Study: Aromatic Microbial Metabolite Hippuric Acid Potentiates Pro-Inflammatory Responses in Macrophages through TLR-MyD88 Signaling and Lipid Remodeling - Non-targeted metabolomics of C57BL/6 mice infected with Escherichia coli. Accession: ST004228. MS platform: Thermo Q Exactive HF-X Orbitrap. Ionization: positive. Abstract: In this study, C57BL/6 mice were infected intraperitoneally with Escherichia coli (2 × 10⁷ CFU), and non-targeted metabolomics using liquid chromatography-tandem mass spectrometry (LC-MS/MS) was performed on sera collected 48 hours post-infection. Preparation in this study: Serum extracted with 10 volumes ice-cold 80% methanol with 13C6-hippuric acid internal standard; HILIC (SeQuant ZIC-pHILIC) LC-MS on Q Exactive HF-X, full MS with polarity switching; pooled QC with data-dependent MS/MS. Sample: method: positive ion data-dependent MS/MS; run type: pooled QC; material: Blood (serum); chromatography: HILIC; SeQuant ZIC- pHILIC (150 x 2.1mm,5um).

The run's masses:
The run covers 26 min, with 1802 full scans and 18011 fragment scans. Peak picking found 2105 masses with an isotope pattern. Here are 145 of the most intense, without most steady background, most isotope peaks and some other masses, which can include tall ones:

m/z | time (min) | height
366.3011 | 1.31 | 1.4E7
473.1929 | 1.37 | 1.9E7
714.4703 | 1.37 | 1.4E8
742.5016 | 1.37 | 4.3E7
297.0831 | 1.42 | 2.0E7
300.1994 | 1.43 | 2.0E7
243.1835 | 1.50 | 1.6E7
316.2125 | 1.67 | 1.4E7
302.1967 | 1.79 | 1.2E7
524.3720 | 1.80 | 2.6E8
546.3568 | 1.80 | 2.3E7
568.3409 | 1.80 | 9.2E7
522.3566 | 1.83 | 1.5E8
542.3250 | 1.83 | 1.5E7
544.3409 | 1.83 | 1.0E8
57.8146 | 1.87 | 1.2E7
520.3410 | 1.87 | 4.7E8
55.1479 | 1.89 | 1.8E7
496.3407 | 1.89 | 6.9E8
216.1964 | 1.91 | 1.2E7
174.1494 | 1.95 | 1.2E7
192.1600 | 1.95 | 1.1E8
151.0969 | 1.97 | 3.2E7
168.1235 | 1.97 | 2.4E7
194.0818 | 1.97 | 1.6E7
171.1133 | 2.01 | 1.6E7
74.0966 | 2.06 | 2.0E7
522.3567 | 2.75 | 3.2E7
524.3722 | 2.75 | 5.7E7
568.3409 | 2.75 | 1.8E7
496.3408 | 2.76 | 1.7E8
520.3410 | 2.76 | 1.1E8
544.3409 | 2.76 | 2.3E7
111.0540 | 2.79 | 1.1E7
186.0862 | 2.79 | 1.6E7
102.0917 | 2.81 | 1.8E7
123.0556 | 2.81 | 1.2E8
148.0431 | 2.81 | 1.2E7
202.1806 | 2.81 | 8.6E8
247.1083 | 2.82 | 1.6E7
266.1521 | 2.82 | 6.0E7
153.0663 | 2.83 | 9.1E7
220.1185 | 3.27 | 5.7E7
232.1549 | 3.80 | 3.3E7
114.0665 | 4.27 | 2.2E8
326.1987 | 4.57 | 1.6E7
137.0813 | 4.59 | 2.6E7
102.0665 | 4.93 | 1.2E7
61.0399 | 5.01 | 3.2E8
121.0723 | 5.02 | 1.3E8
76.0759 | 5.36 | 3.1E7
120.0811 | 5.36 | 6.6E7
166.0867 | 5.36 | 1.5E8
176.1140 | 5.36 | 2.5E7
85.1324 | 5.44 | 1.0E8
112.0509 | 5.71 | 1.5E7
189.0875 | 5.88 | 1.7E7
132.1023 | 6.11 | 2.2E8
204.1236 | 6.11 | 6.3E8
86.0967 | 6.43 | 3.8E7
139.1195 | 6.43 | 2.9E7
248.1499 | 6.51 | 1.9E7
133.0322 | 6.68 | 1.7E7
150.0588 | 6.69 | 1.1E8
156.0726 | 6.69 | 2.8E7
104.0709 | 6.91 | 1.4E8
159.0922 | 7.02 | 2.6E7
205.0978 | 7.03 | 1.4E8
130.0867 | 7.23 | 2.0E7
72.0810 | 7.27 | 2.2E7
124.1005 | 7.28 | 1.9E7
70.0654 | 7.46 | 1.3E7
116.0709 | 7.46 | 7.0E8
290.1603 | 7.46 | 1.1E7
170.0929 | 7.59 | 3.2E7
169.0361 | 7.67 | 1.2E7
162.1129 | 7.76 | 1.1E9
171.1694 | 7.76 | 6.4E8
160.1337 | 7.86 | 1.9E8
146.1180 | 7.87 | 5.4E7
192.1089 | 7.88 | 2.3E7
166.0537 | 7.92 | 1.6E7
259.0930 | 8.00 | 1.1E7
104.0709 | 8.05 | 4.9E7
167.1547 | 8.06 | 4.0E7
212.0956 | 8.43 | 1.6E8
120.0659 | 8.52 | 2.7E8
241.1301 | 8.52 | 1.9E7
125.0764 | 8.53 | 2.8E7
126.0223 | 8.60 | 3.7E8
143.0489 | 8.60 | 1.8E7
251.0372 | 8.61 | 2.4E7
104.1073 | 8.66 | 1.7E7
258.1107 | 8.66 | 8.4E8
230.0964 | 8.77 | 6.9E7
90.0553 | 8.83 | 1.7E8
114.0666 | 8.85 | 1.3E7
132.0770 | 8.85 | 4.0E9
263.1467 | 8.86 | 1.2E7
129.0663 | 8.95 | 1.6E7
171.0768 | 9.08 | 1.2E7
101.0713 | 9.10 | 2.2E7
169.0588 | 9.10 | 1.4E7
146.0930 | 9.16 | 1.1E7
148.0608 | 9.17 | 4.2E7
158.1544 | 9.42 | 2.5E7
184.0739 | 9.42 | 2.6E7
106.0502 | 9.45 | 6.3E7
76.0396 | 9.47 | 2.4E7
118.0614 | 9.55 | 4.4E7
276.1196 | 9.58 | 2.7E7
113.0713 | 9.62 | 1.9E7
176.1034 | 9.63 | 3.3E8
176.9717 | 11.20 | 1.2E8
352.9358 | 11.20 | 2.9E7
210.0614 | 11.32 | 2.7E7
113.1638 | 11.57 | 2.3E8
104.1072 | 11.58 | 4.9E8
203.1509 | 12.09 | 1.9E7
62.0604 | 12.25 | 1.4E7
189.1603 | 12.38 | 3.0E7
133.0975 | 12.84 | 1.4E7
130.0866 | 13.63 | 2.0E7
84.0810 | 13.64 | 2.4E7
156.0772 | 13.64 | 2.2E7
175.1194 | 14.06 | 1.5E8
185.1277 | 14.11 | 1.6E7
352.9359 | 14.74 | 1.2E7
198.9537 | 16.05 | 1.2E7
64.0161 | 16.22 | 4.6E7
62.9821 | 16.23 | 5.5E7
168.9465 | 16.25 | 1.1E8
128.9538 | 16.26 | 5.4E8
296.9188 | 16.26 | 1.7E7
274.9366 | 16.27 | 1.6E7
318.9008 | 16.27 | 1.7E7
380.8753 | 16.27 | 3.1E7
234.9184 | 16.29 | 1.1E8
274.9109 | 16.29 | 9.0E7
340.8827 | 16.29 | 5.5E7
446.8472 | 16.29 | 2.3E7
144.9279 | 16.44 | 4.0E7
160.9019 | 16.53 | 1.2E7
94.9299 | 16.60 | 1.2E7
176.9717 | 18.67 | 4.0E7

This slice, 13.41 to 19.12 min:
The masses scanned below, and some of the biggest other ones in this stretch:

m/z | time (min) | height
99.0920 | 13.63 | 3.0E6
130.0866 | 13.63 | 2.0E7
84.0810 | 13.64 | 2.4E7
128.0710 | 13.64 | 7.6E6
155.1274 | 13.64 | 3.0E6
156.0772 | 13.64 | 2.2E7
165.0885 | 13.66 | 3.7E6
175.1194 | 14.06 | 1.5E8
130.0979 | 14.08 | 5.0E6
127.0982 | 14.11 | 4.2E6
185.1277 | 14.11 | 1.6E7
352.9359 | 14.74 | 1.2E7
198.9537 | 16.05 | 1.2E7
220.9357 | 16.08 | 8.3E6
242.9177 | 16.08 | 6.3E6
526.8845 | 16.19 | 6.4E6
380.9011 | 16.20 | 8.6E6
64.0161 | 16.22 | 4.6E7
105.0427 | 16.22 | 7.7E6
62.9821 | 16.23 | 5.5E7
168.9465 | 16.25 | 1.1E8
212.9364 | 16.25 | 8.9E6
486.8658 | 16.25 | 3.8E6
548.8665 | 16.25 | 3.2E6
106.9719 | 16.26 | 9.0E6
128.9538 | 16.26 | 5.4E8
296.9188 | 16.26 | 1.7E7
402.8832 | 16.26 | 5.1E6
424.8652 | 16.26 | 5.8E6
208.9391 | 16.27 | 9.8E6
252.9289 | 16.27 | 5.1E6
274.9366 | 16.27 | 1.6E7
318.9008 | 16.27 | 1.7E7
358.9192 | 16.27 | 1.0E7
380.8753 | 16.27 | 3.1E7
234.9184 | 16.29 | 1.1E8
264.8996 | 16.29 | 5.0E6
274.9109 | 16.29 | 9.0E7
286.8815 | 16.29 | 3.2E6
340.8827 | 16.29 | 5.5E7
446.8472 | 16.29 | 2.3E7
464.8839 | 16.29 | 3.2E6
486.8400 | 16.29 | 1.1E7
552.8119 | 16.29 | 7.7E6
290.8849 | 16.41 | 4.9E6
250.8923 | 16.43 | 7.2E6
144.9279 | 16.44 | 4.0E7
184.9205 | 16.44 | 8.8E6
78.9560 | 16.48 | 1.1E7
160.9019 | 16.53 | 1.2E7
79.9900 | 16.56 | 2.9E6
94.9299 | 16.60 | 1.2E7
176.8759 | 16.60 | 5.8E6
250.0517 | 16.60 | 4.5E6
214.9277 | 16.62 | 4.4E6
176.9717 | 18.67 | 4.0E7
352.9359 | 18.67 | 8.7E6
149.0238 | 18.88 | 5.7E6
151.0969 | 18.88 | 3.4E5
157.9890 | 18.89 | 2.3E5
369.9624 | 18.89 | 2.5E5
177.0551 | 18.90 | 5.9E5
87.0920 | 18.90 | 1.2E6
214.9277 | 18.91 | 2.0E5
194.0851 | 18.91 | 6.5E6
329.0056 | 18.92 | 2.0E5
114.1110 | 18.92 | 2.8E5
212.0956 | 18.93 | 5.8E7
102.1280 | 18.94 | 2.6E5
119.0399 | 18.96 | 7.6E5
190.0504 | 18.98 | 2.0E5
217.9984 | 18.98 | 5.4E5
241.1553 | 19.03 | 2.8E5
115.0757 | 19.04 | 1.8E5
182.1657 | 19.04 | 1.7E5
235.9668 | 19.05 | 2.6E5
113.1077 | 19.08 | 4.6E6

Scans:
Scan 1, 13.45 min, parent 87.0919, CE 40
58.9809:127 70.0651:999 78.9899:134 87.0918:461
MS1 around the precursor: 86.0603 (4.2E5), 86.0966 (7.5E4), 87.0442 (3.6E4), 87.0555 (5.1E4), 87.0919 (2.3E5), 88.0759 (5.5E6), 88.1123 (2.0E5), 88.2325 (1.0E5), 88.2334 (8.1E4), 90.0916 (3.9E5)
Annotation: C4H11N2+; most likely C4H10N2 as [M+H]+. No structure assigned.
Peaks: m/z 70.0651 C4H8N+ | m/z 87.0918 C4H11N2+ precursor
Structure candidates for C4H10N2 [M+H]+, most likely first: 8% 2-methylcyclopropane-1,1-diamine, CC1CC1(N)N | 5% but-3-ene-2,2-diamine, C=CC(C)(N)N | 4% but-3-ene-1,1-diamine, C=CCC(N)N | 4% 3-iminobutan-2-amine, CC(=N)C(C)N | 79% something else

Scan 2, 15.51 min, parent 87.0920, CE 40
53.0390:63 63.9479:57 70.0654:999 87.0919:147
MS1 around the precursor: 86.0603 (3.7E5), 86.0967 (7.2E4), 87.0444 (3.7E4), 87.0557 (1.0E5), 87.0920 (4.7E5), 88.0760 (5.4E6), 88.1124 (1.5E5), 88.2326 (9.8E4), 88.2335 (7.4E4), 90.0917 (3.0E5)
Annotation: Composition C4H11N2+; not identified further.
Peaks: m/z 70.0654 C4H8N+ | m/z 87.0919 C4H11N2+ precursor
Structure candidates for C4H10N2 [M+H]+, most likely first: 14% 2-methylcyclopropane-1,1-diamine, CC1CC1(N)N | 4% 3-iminobutan-2-amine, CC(=N)C(C)N | 4% 1-imino-2-methylpropan-2-amine, CC(C)(N)C=N | 3% 2-methylpropanimidamide, CC(C)C(=N)N | 75% something else

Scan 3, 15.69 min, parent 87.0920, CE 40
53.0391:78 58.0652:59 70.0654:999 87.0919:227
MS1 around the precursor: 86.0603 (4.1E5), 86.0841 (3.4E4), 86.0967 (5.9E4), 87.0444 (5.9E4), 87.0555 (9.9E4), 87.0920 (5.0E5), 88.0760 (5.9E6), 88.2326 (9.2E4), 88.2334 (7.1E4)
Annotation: C4H11N2+; most likely C4H10N2 as [M+H]+. No structure assigned.
Peaks: m/z 58.0652 C3H8N+ | m/z 70.0654 C4H8N+ | m/z 87.0919 C4H11N2+ precursor
Structure candidates for C4H10N2 [M+H]+, most likely first: 6% 2-methylprop-1-ene-1,1-diamine, CC(C)=C(N)N | 4% 1-imino-2-methylpropan-2-amine, CC(C)(N)C=N | 4% but-3-ene-1,1-diamine, C=CCC(N)N | 4% 2-(methylideneamino)propan-2-amine, C=NC(C)(C)N | 3% pyrrolidin-3-amine, NC1CCNC1 | 79% something else

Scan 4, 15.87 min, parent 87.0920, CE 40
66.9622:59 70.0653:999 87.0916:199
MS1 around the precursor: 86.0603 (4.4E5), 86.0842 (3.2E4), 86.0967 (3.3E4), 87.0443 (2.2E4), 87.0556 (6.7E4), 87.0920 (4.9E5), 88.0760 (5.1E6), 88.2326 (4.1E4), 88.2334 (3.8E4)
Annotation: C4H11N2+; most likely C4H10N2 as [M+H]+. No structure assigned. A better scan would help confirm this.
Peaks: m/z 70.0653 C4H8N+ | m/z 87.0916 C4H11N2+ precursor
Structure candidates for C4H10N2 [M+H]+, most likely first: 9% 2-methylprop-1-ene-1,1-diamine, CC(C)=C(N)N | 3% 1-imino-2-methylpropan-2-amine, CC(C)(N)C=N | 3% but-3-ene-1,1-diamine, C=CCC(N)N | 3% 2-(methylideneamino)propan-2-amine, C=NC(C)(C)N | 3% pyrrolidin-3-amine, NC1CCNC1 | 79% something else

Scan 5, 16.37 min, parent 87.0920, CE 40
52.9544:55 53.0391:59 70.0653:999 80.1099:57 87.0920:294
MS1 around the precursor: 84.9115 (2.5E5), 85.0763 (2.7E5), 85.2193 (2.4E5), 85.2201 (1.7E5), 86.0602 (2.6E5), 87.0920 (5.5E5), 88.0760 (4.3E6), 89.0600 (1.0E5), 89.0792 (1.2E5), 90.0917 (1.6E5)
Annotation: C4H11N2+; most likely C4H10N2 as [M+H]+. No structure assigned.
Peaks: m/z 70.0653 C4H8N+ | m/z 87.0920 C4H11N2+ precursor
Structure candidates for C4H10N2 [M+H]+, most likely first: 26% 2-methylcyclopropane-1,1-diamine, CC1CC1(N)N | 5% 3-iminobutan-2-amine, CC(=N)C(C)N | 5% but-3-ene-1,1-diamine, C=CCC(N)N | 4% 2-methylpropanimidamide, CC(C)C(=N)N | 3% cyclopropylmethanediamine, NC(N)C1CC1 | 57% something else

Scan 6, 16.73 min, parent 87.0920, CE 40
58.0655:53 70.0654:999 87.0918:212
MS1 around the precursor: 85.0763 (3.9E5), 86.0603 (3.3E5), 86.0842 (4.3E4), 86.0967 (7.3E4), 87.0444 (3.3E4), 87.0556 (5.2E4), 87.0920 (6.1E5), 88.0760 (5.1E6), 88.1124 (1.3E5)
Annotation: [M+H]+ of C4H10N2; best candidate, uncertain: Piperazine, C1CNCCN1.
Peaks: m/z 58.0655 C3H8N+ | m/z 70.0654 C4H8N+ | m/z 87.0918 C4H11N2+ precursor
Structure candidates for C4H10N2 [M+H]+, most likely first: 69% Piperazine, C1CNCCN1 | 4% pyrrolidin-3-amine, NC1CCNC1 | 27% something else

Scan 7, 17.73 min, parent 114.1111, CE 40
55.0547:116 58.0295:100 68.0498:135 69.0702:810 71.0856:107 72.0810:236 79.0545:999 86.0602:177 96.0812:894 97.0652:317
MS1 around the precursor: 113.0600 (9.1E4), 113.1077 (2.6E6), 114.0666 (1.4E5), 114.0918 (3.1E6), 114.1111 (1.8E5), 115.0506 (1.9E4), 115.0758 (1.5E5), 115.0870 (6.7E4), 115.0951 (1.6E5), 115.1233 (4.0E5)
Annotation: C6H13N2+; most likely C6H12N2 as [M+H]+. No structure assigned. The selected precursor is its M+1 isotope peak. The spectrum may be mixed.

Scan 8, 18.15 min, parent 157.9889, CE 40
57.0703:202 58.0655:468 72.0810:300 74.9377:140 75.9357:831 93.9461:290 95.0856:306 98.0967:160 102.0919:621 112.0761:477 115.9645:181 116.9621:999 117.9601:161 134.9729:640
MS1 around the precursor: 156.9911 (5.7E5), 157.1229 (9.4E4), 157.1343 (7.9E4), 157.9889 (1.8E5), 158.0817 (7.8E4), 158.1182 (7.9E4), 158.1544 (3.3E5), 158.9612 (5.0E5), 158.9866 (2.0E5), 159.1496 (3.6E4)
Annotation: Formula: undetermined. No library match. The spectrum may be mixed.

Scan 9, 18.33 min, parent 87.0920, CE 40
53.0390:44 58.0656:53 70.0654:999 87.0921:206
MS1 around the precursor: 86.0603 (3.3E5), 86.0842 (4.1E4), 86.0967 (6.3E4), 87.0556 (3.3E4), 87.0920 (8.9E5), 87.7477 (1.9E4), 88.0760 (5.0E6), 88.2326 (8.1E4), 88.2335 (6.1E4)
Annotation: C4H11N2+; most likely C4H10N2 as [M+H]+. No structure assigned.
Peaks: m/z 58.0656 C3H8N+ | m/z 70.0654 C4H8N+ | m/z 87.0921 C4H11N2+ precursor
Structure candidates for C4H10N2 [M+H]+, most likely first: 7% 2-methylprop-1-ene-1,1-diamine, CC(C)=C(N)N | 4% 1-imino-2-methylpropan-2-amine, CC(C)(N)C=N | 4% but-3-ene-1,1-diamine, C=CCC(N)N | 4% 2-(methylideneamino)propan-2-amine, C=NC(C)(C)N | 3% pyrrolidin-3-amine, NC1CCNC1 | 78% something else

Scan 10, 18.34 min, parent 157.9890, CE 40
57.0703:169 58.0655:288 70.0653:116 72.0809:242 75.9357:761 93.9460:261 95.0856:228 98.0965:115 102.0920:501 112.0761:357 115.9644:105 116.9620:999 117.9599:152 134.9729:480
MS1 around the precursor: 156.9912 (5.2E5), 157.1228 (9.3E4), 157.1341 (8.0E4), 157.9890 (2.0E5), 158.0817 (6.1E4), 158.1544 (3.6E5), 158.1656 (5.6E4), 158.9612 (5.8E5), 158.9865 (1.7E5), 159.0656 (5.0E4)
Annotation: Formula: undetermined. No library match. The spectrum may be mixed.

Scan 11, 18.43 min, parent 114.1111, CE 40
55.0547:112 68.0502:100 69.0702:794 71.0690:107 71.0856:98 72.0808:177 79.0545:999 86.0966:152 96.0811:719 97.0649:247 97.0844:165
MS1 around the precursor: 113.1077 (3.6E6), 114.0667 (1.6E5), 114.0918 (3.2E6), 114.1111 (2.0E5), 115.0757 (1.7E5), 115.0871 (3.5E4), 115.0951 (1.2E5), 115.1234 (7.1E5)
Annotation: Composition C6H13N2+; not identified further. The selected precursor is its M+1 isotope peak. The spectrum may be mixed.

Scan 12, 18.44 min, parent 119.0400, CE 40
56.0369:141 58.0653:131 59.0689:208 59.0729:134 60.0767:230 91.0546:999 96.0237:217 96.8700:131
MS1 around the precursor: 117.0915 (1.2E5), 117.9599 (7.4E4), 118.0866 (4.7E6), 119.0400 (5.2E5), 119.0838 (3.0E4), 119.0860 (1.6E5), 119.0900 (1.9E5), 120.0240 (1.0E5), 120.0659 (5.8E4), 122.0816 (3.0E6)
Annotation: By mass alone: 58.0653 C3H8N+. Formula: undetermined. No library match.

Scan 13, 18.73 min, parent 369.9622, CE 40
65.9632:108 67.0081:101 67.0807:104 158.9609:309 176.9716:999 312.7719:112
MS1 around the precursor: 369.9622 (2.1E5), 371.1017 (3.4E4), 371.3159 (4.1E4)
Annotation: Likely inorganic or metal-containing ion.

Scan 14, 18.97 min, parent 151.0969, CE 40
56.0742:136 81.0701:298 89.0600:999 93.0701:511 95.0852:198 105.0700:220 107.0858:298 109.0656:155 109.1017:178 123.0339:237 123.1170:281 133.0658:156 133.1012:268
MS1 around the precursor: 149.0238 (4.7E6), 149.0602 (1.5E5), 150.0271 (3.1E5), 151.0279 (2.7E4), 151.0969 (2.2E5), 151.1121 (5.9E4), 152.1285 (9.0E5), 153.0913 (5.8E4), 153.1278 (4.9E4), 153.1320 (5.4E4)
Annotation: Tentatively Triethylene glycol, OCCOCCOCCO or a related isomer (C6H14O4, [M+H]+).

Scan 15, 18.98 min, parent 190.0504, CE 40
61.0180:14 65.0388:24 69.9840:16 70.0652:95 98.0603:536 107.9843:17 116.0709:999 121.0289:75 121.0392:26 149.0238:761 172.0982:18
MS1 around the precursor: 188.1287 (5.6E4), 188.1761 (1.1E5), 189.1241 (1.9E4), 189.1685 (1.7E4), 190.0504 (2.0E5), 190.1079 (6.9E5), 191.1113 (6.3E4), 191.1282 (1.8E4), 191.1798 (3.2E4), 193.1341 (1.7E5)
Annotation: Ion formula probably C10H8NO3+. The spectrum may be mixed.

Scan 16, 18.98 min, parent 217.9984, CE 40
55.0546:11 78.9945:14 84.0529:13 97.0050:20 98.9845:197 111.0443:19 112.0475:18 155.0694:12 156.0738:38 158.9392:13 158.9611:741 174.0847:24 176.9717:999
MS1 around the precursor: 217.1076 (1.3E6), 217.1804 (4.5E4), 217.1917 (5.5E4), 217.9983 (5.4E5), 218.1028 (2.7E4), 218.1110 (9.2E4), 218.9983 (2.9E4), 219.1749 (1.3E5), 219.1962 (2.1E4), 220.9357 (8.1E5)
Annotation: Ion formula probably C3H10NO6P2+. Class: Organic phosphonic acids and derivatives.
Peaks: m/z 158.9611 CH5O5P2+ | m/z 176.9717 CH7O6P2+

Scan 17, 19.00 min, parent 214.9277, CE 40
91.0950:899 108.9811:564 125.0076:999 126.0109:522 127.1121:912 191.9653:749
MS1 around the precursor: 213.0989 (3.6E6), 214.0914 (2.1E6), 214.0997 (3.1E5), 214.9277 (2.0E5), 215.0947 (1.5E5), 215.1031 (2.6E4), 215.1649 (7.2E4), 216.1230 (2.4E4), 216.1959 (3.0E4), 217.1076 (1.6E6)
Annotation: Ion formula probably CH6KO6P2+. This ion alone may not settle the call. The spectrum may be mixed.

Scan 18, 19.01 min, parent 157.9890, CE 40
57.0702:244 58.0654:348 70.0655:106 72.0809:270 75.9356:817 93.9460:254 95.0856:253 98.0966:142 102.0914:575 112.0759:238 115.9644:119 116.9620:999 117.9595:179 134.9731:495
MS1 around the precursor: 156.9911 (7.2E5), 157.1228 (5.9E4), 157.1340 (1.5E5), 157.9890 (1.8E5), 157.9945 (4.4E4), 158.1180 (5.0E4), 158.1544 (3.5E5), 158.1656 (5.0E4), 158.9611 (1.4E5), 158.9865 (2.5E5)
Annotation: Formula: undetermined. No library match. The spectrum may be mixed.

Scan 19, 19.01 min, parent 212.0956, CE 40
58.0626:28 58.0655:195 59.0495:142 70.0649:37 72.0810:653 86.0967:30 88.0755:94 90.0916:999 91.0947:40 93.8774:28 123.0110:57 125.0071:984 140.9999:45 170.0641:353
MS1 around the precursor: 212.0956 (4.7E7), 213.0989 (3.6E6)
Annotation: C7H18NO4S+; most likely C7H17NO4S as [M+H]+. No structure assigned. Class: Organic sulfonic acids and derivatives.
Peaks: m/z 58.0655 C3H8N+ | m/z 59.0495 C3H7O+ | m/z 72.0810 C4H10N+ | m/z 88.0755 C4H10NO+ | m/z 90.0916 C4H12NO+ | m/z 123.0110 C3H7O3S+
Structure candidates for C7H17NO4S [M+H]+, most likely first: 33% C[N+](C)(CCO)CCCS(=O)(=O)[O-] | 4% CCN(CCO)CCCS(=O)(=O)O (in silico) | 63% something else

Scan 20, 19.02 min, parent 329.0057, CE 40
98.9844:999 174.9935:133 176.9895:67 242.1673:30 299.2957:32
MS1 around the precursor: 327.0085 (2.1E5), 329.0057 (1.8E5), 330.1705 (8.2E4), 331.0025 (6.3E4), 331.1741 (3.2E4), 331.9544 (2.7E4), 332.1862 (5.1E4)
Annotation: Ion formula probably C9H19Cl3O4P+. The selected precursor is its M+2 isotope peak.

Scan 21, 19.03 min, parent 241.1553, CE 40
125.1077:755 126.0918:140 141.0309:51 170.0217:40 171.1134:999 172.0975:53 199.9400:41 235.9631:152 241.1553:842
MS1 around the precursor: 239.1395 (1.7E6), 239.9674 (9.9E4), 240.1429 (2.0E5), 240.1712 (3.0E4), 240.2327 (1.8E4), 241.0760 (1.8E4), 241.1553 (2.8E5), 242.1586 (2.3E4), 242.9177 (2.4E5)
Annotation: Ion formula probably C12H21N2O3+.
Peaks: m/z 125.1077 C7H13N2+ | m/z 126.0918 C7H12NO+ | m/z 171.1134 C8H15N2O2+ | m/z 172.0975 C8H14NO3+ | m/z 241.1553 C12H21N2O3+ precursor

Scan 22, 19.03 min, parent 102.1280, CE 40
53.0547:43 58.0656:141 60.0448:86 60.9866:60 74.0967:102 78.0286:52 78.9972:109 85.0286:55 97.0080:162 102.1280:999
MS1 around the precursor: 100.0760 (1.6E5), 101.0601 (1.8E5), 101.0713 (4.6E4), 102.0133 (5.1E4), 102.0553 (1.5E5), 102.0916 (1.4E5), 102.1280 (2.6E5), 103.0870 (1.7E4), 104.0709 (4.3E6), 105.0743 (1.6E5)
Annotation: C6H16N+; most likely C6H15N as [M+H]+. No structure assigned. The spectrum may be mixed.

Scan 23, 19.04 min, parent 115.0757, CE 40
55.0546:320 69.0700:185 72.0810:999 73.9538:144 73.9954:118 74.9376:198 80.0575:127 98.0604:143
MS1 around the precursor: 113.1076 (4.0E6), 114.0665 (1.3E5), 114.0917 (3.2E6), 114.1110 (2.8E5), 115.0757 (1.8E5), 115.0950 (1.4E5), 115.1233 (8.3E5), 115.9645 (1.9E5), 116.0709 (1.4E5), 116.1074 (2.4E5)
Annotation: C6H11O2+; most likely C6H10O2 as [M+H]+. No structure assigned. The spectrum may be mixed.

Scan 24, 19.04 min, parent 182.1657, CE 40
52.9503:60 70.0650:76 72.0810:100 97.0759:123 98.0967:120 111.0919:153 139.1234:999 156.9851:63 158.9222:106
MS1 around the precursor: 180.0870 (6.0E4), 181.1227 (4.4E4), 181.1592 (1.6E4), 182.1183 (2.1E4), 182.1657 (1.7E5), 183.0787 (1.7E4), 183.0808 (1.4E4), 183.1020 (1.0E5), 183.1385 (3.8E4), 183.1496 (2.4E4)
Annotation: C10H20N3+; most likely C10H19N3 as [M+H]+. No structure assigned.
Peaks: m/z 70.0650 C4H8N+ | m/z 72.0810 C4H10N+ | m/z 97.0759 C5H9N2+ | m/z 98.0967 C6H12N+ | m/z 111.0919 C6H11N2+ | m/z 139.1234 C8H15N2+

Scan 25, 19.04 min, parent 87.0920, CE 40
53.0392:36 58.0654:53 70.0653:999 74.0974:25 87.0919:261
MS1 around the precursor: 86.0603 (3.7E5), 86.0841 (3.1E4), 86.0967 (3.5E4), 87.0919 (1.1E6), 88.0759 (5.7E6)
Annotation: C4H11N2+; most likely C4H10N2 as [M+H]+. No structure assigned.
Peaks: m/z 58.0654 C3H8N+ | m/z 70.0653 C4H8N+ | m/z 87.0919 C4H11N2+ precursor
Structure candidates for C4H10N2 [M+H]+, most likely first: 6% 2-methylprop-1-ene-1,1-diamine, CC(C)=C(N)N | 4% 1-imino-2-methylpropan-2-amine, CC(C)(N)C=N | 4% but-3-ene-1,1-diamine, C=CCC(N)N | 4% 2-(methylideneamino)propan-2-amine, C=NC(C)(C)N | 3% pyrrolidin-3-amine, NC1CCNC1 | 79% something else

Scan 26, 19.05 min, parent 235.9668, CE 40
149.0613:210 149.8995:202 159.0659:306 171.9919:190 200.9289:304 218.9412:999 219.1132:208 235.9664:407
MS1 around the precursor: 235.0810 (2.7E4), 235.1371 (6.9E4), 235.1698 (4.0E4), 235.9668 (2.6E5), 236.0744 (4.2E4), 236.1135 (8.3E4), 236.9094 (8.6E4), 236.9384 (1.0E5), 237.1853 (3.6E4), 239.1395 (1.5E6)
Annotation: Likely inorganic or metal-containing ion.

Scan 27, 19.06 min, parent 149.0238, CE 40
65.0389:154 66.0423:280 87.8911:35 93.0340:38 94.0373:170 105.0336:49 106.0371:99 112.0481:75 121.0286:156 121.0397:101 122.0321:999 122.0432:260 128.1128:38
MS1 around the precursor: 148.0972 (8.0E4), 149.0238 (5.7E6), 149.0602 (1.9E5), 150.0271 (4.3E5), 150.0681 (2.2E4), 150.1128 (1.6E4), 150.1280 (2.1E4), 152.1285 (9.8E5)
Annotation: Ion formula probably C8H5O3+. Much of the strong signal is not assigned to this ion.

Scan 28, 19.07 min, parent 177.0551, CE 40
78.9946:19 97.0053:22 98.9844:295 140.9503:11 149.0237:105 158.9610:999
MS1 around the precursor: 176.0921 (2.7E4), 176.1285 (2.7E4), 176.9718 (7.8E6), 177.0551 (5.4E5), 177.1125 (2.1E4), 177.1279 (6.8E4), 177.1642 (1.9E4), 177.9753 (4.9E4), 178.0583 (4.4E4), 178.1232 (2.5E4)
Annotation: Reads as calcium adduct ion (CaC4H13N2O3+). The spectrum may be mixed.

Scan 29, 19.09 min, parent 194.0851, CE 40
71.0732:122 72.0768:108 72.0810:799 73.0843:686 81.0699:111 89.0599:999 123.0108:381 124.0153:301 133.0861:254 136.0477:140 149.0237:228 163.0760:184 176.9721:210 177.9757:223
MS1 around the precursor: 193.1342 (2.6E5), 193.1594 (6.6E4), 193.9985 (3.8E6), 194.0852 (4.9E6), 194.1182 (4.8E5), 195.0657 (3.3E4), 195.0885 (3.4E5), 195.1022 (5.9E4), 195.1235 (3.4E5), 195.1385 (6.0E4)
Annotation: Ion formula probably C7H16NO3S+.
Peaks: m/z 72.0810 C4H10N+ | m/z 81.0699 C6H9+ | m/z 89.0599 C4H9O2+ | m/z 123.0108 C3H7O3S+ | m/z 133.0861 C6H13O3+

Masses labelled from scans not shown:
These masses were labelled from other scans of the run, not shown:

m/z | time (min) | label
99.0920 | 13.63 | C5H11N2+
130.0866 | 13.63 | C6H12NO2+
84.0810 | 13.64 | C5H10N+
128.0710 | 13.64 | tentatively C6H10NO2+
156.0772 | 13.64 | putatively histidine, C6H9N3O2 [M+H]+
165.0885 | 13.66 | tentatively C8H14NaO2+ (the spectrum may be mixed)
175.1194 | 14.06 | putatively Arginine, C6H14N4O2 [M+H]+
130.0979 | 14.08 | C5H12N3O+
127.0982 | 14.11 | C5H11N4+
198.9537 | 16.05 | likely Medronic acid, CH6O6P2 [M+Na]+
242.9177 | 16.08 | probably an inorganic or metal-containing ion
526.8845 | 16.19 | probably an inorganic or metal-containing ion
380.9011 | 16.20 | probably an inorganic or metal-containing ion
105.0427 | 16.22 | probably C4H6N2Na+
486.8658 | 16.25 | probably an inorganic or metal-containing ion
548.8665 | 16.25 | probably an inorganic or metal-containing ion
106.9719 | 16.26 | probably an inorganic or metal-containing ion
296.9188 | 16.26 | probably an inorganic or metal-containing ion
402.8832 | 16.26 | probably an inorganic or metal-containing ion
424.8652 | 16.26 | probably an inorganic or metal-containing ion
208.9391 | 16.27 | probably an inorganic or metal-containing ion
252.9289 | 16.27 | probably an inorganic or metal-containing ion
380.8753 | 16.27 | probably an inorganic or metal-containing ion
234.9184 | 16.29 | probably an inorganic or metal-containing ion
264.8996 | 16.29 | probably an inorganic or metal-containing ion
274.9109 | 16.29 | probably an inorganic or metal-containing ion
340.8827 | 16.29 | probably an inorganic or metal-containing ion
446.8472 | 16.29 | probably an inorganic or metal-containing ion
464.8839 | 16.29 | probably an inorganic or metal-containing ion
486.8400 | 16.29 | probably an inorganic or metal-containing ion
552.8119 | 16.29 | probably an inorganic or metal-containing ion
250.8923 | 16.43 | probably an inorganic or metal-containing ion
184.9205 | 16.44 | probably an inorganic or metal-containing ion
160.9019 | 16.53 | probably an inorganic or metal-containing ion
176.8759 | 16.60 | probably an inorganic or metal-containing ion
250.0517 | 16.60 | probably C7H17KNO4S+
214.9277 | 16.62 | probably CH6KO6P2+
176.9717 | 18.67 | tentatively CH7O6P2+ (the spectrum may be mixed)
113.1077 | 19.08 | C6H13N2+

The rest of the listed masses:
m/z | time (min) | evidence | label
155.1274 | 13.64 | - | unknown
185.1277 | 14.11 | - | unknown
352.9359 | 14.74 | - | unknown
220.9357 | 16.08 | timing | probably [M+2Na-H]+ of the molecule that gives 198.9537 (likely Medronic acid)
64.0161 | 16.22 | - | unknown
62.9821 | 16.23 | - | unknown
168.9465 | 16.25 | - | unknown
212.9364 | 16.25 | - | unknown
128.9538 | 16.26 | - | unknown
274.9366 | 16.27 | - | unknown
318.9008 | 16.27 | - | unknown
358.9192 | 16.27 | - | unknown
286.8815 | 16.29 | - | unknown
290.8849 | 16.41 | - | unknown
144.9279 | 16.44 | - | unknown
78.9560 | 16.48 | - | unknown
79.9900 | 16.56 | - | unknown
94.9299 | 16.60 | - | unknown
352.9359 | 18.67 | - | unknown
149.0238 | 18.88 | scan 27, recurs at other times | tentatively C8H5O3+ (the spectrum may be mixed) (perhaps background, or a peak's tail)
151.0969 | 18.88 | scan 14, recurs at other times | tentatively Triethylene glycol or an isomer, C6H14O4 [M+H]+, usually a lab contaminant (perhaps background, or a peak's tail)
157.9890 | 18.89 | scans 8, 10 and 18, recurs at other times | unknown (perhaps background, or a peak's tail)
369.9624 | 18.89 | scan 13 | probably an inorganic or metal-containing ion
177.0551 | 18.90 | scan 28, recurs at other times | probably a calcium adduct ion (perhaps background, or a peak's tail)
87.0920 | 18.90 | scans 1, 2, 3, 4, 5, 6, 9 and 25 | tentatively Piperazine, C4H10N2 [M+H]+
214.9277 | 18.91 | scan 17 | tentatively CH6KO6P2+ (the spectrum may be mixed)
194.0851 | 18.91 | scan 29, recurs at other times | tentatively C7H16NO3S+ (perhaps background, or a peak's tail)
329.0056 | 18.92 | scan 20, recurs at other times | perhaps an isotope peak of C9H19Cl3O4P+ (perhaps background, or a peak's tail)
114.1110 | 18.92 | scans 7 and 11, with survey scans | probably an isotope peak of 113.1077
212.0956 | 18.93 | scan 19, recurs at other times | probably C7H17NO4S [M+H]+ (perhaps background, or a peak's tail)
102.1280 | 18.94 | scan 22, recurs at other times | probably C6H15N [M+H]+ (the spectrum may be mixed) (perhaps background, or a peak's tail)
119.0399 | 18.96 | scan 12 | unknown
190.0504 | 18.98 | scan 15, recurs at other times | tentatively C10H8NO3+ (the spectrum may be mixed) (perhaps background, or a peak's tail)
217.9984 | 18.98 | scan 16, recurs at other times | tentatively C3H10NO6P2+ (perhaps background, or a peak's tail)
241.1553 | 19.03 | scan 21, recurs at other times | tentatively C12H21N2O3+ (perhaps background, or a peak's tail)
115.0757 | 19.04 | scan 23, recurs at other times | probably C6H10O2 [M+H]+ (the spectrum may be mixed) (perhaps background, or a peak's tail)
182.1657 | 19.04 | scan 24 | probably C10H19N3 [M+H]+
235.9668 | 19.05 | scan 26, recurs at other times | probably an inorganic or metal-containing ion (perhaps background, or a peak's tail)

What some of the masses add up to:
- At 16.05 min, 2 masses probably come from one molecule, likely Medronic acid (CH6O6P2): 198.9537 [M+Na]+ and 220.9357 [M+2Na-H]+.